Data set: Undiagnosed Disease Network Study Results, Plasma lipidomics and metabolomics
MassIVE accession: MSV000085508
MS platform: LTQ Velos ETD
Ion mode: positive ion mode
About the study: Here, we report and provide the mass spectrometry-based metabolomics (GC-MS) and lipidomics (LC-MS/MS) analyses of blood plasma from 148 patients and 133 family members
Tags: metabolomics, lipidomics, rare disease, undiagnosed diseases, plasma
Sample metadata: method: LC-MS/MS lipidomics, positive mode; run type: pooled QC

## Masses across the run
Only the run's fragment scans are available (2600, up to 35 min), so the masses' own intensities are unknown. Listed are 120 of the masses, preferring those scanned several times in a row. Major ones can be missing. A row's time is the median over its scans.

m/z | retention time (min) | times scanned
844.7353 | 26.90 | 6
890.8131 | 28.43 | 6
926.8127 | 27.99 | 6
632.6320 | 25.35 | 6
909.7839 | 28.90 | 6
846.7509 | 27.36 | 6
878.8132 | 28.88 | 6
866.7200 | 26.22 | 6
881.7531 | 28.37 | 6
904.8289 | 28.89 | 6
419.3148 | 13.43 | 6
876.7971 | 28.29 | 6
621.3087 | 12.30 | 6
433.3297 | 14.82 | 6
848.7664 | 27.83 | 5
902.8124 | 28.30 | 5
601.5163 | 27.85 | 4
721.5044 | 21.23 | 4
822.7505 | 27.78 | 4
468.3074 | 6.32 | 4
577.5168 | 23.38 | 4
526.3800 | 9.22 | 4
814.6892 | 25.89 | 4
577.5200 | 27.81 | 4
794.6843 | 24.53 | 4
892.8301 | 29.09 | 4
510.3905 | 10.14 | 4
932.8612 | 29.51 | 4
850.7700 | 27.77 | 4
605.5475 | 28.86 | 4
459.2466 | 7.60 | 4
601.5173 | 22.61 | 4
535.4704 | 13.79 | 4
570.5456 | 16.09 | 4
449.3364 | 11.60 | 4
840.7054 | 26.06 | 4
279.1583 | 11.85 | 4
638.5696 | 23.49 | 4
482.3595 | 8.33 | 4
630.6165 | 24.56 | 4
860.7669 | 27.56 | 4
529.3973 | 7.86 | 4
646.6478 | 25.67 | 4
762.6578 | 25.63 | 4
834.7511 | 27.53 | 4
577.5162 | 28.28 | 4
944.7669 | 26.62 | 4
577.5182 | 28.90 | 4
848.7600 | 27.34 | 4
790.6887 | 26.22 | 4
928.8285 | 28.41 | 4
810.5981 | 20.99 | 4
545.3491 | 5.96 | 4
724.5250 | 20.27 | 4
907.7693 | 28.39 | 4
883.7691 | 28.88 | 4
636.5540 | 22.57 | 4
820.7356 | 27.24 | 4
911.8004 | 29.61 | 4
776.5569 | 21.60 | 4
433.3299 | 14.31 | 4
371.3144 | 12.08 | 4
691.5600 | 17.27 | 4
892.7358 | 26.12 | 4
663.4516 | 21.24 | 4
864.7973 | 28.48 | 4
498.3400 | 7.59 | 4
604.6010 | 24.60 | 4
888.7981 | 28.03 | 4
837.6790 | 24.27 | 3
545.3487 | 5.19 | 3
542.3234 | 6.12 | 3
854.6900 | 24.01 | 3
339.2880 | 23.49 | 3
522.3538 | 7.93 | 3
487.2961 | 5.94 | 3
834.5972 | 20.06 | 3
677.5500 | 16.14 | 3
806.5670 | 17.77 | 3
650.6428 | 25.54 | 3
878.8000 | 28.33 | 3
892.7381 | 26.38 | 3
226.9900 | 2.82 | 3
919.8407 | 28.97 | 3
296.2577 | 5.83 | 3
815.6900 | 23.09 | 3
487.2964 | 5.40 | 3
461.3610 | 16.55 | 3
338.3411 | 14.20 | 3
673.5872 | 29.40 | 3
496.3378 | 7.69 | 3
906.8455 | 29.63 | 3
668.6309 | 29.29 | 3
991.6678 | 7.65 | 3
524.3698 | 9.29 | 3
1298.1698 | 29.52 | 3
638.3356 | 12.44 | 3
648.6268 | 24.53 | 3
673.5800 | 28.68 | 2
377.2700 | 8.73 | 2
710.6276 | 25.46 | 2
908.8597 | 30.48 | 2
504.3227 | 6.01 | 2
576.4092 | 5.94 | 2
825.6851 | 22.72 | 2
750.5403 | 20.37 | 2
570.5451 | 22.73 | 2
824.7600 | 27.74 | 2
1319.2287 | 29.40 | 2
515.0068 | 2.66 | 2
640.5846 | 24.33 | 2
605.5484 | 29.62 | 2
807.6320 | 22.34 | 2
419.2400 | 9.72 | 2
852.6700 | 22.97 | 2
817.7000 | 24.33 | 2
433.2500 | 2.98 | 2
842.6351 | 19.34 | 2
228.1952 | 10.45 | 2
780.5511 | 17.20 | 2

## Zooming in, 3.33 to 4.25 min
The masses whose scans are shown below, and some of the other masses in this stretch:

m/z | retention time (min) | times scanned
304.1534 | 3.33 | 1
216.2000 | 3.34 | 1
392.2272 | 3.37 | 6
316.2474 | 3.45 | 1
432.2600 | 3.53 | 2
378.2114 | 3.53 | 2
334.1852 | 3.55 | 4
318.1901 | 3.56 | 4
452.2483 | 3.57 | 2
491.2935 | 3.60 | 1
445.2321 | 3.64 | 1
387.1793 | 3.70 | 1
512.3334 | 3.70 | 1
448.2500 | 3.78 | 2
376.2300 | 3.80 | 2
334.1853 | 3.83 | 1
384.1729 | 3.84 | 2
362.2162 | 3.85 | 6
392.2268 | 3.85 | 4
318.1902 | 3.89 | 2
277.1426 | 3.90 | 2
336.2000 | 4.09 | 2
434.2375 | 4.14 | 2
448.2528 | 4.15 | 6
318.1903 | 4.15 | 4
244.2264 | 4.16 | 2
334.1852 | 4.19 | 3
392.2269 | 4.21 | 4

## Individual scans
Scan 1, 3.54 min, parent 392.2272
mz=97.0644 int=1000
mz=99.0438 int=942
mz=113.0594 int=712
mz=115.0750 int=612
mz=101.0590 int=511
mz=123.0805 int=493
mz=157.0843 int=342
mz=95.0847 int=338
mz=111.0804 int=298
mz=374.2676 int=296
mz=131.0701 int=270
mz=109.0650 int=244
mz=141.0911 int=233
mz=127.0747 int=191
Ion formula probably C18H34NO8+.
Peak assignments:
- m/z 141.0911 C8H13O2+
- m/z 131.0701 C6H11O3+
- m/z 127.0747 C7H11O2+
- m/z 123.0805 C8H11O+
- m/z 115.0750 C6H11O2+
- m/z 113.0594 C6H9O2+
- m/z 111.0804 C7H11O+
- m/z 109.0650 C7H9O+
- m/z 101.0590 C5H9O2+
- m/z 99.0438 C5H7O2+
- m/z 97.0644 C6H9O+
- m/z 95.0847 C7H11+

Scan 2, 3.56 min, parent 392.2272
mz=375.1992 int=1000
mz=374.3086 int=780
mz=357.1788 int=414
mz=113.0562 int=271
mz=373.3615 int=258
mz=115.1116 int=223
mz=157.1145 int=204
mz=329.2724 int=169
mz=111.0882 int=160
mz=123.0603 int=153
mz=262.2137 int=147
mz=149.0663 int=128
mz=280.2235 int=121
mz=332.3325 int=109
Fragments with one fitting formula: 115.1116 C7H15O+. No confident formula. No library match.

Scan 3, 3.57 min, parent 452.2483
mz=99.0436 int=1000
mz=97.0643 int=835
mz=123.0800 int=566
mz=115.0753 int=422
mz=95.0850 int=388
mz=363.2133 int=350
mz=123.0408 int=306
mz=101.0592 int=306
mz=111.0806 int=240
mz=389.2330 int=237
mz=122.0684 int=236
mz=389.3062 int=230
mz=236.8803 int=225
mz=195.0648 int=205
Fragments with one fitting formula: 115.0753 C6H11O2+, 111.0806 C7H11O+, 95.0850 C7H11+. No confident formula. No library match.

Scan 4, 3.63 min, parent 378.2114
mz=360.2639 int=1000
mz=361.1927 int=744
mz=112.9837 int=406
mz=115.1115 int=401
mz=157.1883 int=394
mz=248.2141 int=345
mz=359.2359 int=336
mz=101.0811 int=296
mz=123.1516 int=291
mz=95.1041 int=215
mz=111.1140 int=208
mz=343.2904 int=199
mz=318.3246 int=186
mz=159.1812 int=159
Fragments with one fitting formula: 115.1115 C7H15O+, 101.0811 C3H9N4+. No confident formula. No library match.

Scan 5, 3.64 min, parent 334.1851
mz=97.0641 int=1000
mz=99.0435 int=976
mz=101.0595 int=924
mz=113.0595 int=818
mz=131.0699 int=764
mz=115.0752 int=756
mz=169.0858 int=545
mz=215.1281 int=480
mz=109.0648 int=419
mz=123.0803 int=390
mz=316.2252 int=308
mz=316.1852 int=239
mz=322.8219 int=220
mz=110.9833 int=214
Likely formula C15H24O7 ([M+NH4]+, ion C15H28NO7+). This scan alone may not settle the call.
Peak assignments:
- m/z 215.1281 C11H19O4+
- m/z 169.0858 C9H13O3+
- m/z 131.0699 C6H11O3+
- m/z 123.0803 C8H11O+
- m/z 115.0752 C6H11O2+
- m/z 113.0595 C6H9O2+
- m/z 109.0648 C7H9O+
- m/z 101.0595 C5H9O2+
- m/z 99.0435 C5H7O2+
- m/z 97.0641 C6H9O+

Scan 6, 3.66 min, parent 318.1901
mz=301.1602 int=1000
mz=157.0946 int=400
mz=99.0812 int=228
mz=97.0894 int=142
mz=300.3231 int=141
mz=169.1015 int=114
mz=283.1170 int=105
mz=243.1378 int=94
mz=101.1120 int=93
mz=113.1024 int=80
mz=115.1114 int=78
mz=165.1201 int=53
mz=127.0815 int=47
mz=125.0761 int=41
Ion formula probably C15H28NO6+. This scan alone may not settle the call.

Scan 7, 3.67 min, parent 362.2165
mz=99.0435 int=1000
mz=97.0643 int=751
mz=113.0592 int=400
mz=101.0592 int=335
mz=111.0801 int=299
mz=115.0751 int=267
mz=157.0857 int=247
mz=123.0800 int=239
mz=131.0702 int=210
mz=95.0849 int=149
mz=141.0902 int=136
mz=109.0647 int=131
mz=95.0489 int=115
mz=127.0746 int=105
Likely formula C17H28O7 ([M+NH4]+, ion C17H32NO7+).
Peak assignments:
- m/z 157.0857 C8H13O3+
- m/z 141.0902 C8H13O2+
- m/z 131.0702 C6H11O3+
- m/z 127.0746 C7H11O2+
- m/z 123.0800 C8H11O+
- m/z 115.0751 C6H11O2+
- m/z 113.0592 C6H9O2+
- m/z 111.0801 C7H11O+
- m/z 109.0647 C7H9O+
- m/z 101.0592 C5H9O2+
- m/z 99.0435 C5H7O2+
- m/z 97.0643 C6H9O+
- m/z 95.0849 C7H11+
- m/z 95.0489 C6H7O+

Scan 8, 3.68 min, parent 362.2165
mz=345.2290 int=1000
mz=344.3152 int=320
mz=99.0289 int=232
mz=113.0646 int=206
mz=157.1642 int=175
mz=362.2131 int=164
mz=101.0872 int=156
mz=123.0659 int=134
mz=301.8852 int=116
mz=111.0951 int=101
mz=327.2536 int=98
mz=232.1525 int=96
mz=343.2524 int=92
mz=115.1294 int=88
The ion is C17H32NO7+. This scan alone may not settle the call. Much of the strong signal is not assigned to this ion.

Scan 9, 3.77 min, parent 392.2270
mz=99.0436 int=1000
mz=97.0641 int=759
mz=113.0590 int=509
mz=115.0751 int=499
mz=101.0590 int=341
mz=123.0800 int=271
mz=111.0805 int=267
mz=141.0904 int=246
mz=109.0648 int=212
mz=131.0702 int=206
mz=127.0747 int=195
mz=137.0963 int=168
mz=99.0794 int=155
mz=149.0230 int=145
Ion formula probably C18H34NO8+.
Peak assignments:
- m/z 149.0230 C8H5O3+
- m/z 141.0904 C8H13O2+
- m/z 137.0963 C9H13O+
- m/z 131.0702 C6H11O3+
- m/z 127.0747 C7H11O2+
- m/z 123.0800 C8H11O+
- m/z 115.0751 C6H11O2+
- m/z 113.0590 C6H9O2+
- m/z 111.0805 C7H11O+
- m/z 109.0648 C7H9O+
- m/z 101.0590 C5H9O2+
- m/z 99.0794 C6H11O+
- m/z 99.0436 C5H7O2+
- m/z 97.0641 C6H9O+

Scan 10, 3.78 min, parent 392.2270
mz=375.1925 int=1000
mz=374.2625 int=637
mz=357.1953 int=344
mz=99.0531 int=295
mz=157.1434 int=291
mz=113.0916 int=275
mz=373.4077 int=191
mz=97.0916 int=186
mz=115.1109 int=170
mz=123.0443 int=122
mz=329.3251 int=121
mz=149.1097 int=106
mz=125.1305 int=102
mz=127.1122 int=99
Fragments with one fitting formula: 127.1122 C8H15O+, 123.0443 C7H7O2+. No confident formula. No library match.

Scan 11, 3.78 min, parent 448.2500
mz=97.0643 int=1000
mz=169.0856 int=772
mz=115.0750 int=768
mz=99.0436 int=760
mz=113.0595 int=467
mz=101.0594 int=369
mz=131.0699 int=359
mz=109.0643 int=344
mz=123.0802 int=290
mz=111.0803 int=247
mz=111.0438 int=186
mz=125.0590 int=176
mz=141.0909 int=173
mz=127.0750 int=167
Ion formula probably C21H38NO9+.
Peak assignments:
- m/z 169.0856 C9H13O3+
- m/z 141.0909 C8H13O2+
- m/z 131.0699 C6H11O3+
- m/z 127.0750 C7H11O2+
- m/z 125.0590 C7H9O2+
- m/z 123.0802 C8H11O+
- m/z 115.0750 C6H11O2+
- m/z 113.0595 C6H9O2+
- m/z 111.0803 C7H11O+
- m/z 111.0438 C6H7O2+
- m/z 109.0643 C7H9O+
- m/z 101.0594 C5H9O2+
- m/z 99.0436 C5H7O2+
- m/z 97.0643 C6H9O+

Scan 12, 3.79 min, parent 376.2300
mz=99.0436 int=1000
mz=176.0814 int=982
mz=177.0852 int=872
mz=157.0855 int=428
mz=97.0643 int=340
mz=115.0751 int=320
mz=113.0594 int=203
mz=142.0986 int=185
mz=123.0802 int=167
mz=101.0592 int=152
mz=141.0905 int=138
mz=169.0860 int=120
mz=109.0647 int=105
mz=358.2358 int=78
Fragments with one fitting formula: 169.0860 C9H13O3+, 157.0855 C8H13O3+, 123.0802 C8H11O+, 115.0751 C6H11O2+, 113.0594 C6H9O2+, 109.0647 C7H9O+. No confident formula. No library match.

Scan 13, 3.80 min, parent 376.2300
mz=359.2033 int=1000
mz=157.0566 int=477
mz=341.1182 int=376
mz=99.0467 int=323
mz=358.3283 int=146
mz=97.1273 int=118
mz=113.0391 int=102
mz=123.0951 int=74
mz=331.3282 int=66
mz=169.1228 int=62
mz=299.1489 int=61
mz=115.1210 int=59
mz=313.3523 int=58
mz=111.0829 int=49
Neutral losses: NH3 to 359.2033. Fragments with one fitting formula: 113.0391 C9H5+. No confident formula. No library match.

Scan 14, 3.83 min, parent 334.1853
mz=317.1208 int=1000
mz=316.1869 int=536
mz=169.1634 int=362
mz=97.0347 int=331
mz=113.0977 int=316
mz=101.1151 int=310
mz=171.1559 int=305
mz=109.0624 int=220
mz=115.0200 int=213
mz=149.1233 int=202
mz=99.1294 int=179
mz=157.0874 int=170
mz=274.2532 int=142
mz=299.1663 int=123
The ion is C15H28NO7+. This scan alone may not settle the call. Much of the strong signal is not assigned to this ion.

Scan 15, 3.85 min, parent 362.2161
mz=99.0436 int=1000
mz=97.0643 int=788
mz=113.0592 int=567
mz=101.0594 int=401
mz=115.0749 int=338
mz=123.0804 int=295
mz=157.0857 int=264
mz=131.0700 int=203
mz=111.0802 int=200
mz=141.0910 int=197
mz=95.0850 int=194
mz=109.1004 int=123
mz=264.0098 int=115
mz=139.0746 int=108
Likely formula C17H28O7 ([M+NH4]+, ion C17H32NO7+).
Peak assignments:
- m/z 157.0857 C8H13O3+
- m/z 141.0910 C8H13O2+
- m/z 139.0746 C8H11O2+
- m/z 131.0700 C6H11O3+
- m/z 123.0804 C8H11O+
- m/z 115.0749 C6H11O2+
- m/z 113.0592 C6H9O2+
- m/z 111.0802 C7H11O+
- m/z 109.1004 C8H13+
- m/z 101.0594 C5H9O2+
- m/z 99.0436 C5H7O2+
- m/z 97.0643 C6H9O+
- m/z 95.0850 C7H11+

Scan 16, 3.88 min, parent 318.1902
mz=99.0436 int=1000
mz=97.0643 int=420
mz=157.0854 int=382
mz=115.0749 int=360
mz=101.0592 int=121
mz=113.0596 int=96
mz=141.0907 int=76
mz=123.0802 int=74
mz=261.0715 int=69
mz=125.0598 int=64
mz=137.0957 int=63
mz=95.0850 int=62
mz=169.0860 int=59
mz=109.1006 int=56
Likely formula C15H24O6 ([M+NH4]+, ion C15H28NO6+).
Ranked candidates for C15H24O6 [M+NH4]+:
- CC=COC1C(C2COC(C)(C)O2)OC2OC(C)(C)OC21 (11%)
- something else (89%)
Peak assignments:
- m/z 169.0860 C9H13O3+
- m/z 157.0854 C8H13O3+
- m/z 141.0907 C8H13O2+
- m/z 137.0957 C9H13O+
- m/z 125.0598 C7H9O2+
- m/z 123.0802 C8H11O+
- m/z 115.0749 C6H11O2+
- m/z 113.0596 C6H9O2+
- m/z 109.1006 C8H13+
- m/z 101.0592 C5H9O2+
- m/z 99.0436 C5H7O2+
- m/z 97.0643 C6H9O+
- m/z 95.0850 C7H11+

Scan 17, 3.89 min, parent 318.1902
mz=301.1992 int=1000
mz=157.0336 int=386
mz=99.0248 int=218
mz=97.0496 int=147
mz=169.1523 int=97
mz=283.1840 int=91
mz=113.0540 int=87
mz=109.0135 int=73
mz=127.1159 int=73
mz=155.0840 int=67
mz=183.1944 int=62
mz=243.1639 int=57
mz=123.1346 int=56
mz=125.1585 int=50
The ion is C15H28NO6+. This scan alone may not settle the call. Much of the strong signal is not assigned to this ion.

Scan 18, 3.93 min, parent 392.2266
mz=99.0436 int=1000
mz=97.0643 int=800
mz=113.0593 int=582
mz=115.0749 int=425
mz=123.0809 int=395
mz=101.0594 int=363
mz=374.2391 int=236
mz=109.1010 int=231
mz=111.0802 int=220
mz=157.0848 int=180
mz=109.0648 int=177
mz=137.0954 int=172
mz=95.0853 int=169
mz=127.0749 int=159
Ion formula probably C18H34NO8+.
Peak assignments:
- m/z 157.0848 C8H13O3+
- m/z 137.0954 C9H13O+
- m/z 127.0749 C7H11O2+
- m/z 123.0809 C8H11O+
- m/z 115.0749 C6H11O2+
- m/z 113.0593 C6H9O2+
- m/z 111.0802 C7H11O+
- m/z 109.1010 C8H13+
- m/z 109.0648 C7H9O+
- m/z 101.0594 C5H9O2+
- m/z 99.0436 C5H7O2+
- m/z 97.0643 C6H9O+
- m/z 95.0853 C7H11+

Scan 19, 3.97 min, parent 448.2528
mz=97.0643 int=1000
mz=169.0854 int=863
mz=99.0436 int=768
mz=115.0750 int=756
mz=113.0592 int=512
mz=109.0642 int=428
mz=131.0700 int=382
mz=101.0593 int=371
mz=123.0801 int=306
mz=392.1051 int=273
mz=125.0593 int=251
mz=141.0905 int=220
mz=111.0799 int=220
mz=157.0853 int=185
Ion formula probably C21H38NO9+.
Peak assignments:
- m/z 169.0854 C9H13O3+
- m/z 157.0853 C8H13O3+
- m/z 141.0905 C8H13O2+
- m/z 131.0700 C6H11O3+
- m/z 125.0593 C7H9O2+
- m/z 123.0801 C8H11O+
- m/z 115.0750 C6H11O2+
- m/z 113.0592 C6H9O2+
- m/z 111.0799 C7H11O+
- m/z 109.0642 C7H9O+
- m/z 101.0593 C5H9O2+
- m/z 99.0436 C5H7O2+
- m/z 97.0643 C6H9O+

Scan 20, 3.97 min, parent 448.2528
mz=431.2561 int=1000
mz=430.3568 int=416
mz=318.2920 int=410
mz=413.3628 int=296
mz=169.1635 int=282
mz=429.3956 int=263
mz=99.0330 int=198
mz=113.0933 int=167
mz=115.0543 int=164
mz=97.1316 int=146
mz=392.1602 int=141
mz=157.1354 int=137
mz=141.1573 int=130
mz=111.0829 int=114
Fragments with one fitting formula: 115.0543 C9H7+. No confident formula. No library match.

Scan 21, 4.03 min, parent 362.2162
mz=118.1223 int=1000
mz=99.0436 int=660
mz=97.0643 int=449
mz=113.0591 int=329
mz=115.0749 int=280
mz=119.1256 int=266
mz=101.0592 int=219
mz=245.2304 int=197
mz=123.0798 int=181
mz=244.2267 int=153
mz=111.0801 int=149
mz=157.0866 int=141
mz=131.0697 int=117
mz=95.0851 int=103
The ion is C17H32NO7+. This scan alone may not settle the call.
Peak assignments:
- m/z 244.2267 C14H30NO2+
- m/z 131.0697 C6H11O3+
- m/z 123.0798 C8H11O+
- m/z 115.0749 C6H11O2+
- m/z 113.0591 C6H9O2+
- m/z 111.0801 C7H11O+
- m/z 101.0592 C5H9O2+
- m/z 99.0436 C5H7O2+
- m/z 97.0643 C6H9O+
- m/z 95.0851 C7H11+

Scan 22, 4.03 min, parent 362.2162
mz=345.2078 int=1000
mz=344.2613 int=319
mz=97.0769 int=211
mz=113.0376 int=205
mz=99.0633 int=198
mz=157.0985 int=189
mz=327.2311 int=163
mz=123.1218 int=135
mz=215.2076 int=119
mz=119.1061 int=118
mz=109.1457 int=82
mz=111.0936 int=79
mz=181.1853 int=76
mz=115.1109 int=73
The ion is C17H32NO7+. This scan alone may not settle the call. Much of the strong signal is not assigned to this ion.

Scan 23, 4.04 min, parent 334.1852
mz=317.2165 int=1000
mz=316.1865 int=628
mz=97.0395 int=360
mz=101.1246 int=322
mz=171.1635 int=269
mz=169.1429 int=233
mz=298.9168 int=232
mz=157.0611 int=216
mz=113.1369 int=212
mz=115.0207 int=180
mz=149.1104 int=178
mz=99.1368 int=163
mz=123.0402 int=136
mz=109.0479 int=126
The ion is C15H28NO7+. This scan alone may not settle the call.

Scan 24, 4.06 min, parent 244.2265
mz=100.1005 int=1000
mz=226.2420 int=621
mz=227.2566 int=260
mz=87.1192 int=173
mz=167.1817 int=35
Ion formula probably C14H30NO2+. This scan alone may not settle the call. Much of the strong signal is not assigned to this ion.

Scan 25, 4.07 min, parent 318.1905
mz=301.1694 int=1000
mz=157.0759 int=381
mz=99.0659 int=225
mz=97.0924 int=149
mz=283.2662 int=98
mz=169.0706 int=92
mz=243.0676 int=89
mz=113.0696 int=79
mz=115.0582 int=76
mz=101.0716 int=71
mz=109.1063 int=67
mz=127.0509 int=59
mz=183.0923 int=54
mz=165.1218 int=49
The ion is C15H28NO6+. This scan alone may not settle the call. Much of the strong signal is not assigned to this ion.

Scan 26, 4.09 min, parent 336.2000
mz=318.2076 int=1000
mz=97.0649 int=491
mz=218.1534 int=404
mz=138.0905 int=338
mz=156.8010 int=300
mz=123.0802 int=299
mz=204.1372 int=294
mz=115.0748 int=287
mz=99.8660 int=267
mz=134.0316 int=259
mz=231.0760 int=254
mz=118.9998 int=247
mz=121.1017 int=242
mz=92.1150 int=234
Ion formula probably C15H30NO7+. Another ion of the same compound would help confirm this.
Peak assignments:
- m/z 218.1534 C14H20NO+
- m/z 204.1372 C13H18NO+
- m/z 138.0905 C8H12NO+
- m/z 123.0802 C8H11O+
- m/z 121.1017 C9H13+
- m/z 115.0748 C6H11O2+
- m/z 97.0649 C6H9O+

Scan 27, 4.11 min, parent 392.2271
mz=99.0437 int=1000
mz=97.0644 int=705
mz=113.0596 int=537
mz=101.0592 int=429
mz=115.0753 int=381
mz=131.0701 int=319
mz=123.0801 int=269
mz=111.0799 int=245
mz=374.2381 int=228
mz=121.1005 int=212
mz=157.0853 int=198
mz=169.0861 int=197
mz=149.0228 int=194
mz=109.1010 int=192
Ion formula probably C18H34NO8+.
Peak assignments:
- m/z 169.0861 C9H13O3+
- m/z 157.0853 C8H13O3+
- m/z 149.0228 C8H5O3+
- m/z 131.0701 C6H11O3+
- m/z 123.0801 C8H11O+
- m/z 121.1005 C9H13+
- m/z 115.0753 C6H11O2+
- m/z 113.0596 C6H9O2+
- m/z 111.0799 C7H11O+
- m/z 109.1010 C8H13+
- m/z 101.0592 C5H9O2+
- m/z 99.0437 C5H7O2+
- m/z 97.0644 C6H9O+

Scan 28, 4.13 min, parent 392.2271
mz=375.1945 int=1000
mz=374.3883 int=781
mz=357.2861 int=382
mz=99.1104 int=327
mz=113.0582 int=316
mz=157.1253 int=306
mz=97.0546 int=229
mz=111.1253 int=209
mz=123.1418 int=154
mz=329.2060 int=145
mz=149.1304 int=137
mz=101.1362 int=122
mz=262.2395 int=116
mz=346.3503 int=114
Ion formula probably C18H34NO8+. This scan alone may not settle the call. Much of the strong signal is not assigned to this ion.

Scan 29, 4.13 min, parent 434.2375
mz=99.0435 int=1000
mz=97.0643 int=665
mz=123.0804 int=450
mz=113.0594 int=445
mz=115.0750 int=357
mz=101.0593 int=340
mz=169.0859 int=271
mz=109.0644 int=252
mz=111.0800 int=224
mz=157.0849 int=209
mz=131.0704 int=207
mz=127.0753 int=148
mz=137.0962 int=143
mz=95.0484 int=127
Ion formula probably C20H36NO9+.
Peak assignments:
- m/z 169.0859 C9H13O3+
- m/z 157.0849 C8H13O3+
- m/z 137.0962 C9H13O+
- m/z 131.0704 C6H11O3+
- m/z 127.0753 C7H11O2+
- m/z 123.0804 C8H11O+
- m/z 115.0750 C6H11O2+
- m/z 113.0594 C6H9O2+
- m/z 111.0800 C7H11O+
- m/z 109.0644 C7H9O+
- m/z 101.0593 C5H9O2+
- m/z 99.0435 C5H7O2+
- m/z 97.0643 C6H9O+
- m/z 95.0484 C6H7O+

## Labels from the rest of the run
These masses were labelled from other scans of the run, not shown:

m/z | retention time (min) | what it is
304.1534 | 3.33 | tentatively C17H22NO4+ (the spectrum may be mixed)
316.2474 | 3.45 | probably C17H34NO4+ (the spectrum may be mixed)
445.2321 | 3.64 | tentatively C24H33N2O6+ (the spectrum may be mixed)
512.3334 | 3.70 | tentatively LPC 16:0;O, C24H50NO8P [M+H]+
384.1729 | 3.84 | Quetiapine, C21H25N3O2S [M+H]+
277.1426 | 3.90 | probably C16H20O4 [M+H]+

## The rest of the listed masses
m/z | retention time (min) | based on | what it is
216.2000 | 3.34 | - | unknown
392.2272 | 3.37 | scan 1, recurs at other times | tentatively C18H34NO8+ (perhaps background, or a peak's tail)
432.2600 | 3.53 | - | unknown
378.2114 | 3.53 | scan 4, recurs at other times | unknown (perhaps background, or a peak's tail)
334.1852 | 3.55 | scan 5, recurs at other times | probably C15H24O7 [M+NH4]+ (perhaps background, or a peak's tail)
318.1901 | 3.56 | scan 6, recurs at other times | tentatively C15H28NO6+ (perhaps background, or a peak's tail)
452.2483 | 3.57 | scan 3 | unknown
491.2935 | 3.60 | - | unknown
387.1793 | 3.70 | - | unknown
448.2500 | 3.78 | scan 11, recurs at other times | tentatively C21H38NO9+ (perhaps background, or a peak's tail)
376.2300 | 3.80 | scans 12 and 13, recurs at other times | unknown (perhaps background, or a peak's tail)
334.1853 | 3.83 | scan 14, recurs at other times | probably C15H28NO7+ (the spectrum may be mixed) (perhaps background, or a peak's tail)
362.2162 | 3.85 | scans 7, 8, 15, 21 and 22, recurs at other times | probably C17H28O7 [M+NH4]+ (perhaps background, or a peak's tail)
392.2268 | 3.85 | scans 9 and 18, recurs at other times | tentatively C18H34NO8+ (perhaps background, or a peak's tail)
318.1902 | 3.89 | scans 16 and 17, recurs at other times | probably C15H24O6 [M+NH4]+ (perhaps background, or a peak's tail)
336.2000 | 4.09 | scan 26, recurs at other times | tentatively C15H30NO7+ (perhaps background, or a peak's tail)
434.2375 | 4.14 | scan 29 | tentatively C20H36NO9+
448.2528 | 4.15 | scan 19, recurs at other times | tentatively C21H38NO9+ (perhaps background, or a peak's tail)
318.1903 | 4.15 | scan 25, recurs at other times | probably C15H28NO6+ (the spectrum may be mixed) (perhaps background, or a peak's tail)
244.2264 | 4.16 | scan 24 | tentatively C14H30NO2+ (the spectrum may be mixed)
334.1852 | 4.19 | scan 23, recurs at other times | probably C15H28NO7+ (perhaps background, or a peak's tail)
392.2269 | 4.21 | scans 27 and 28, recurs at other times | tentatively C18H34NO8+ (perhaps background, or a peak's tail)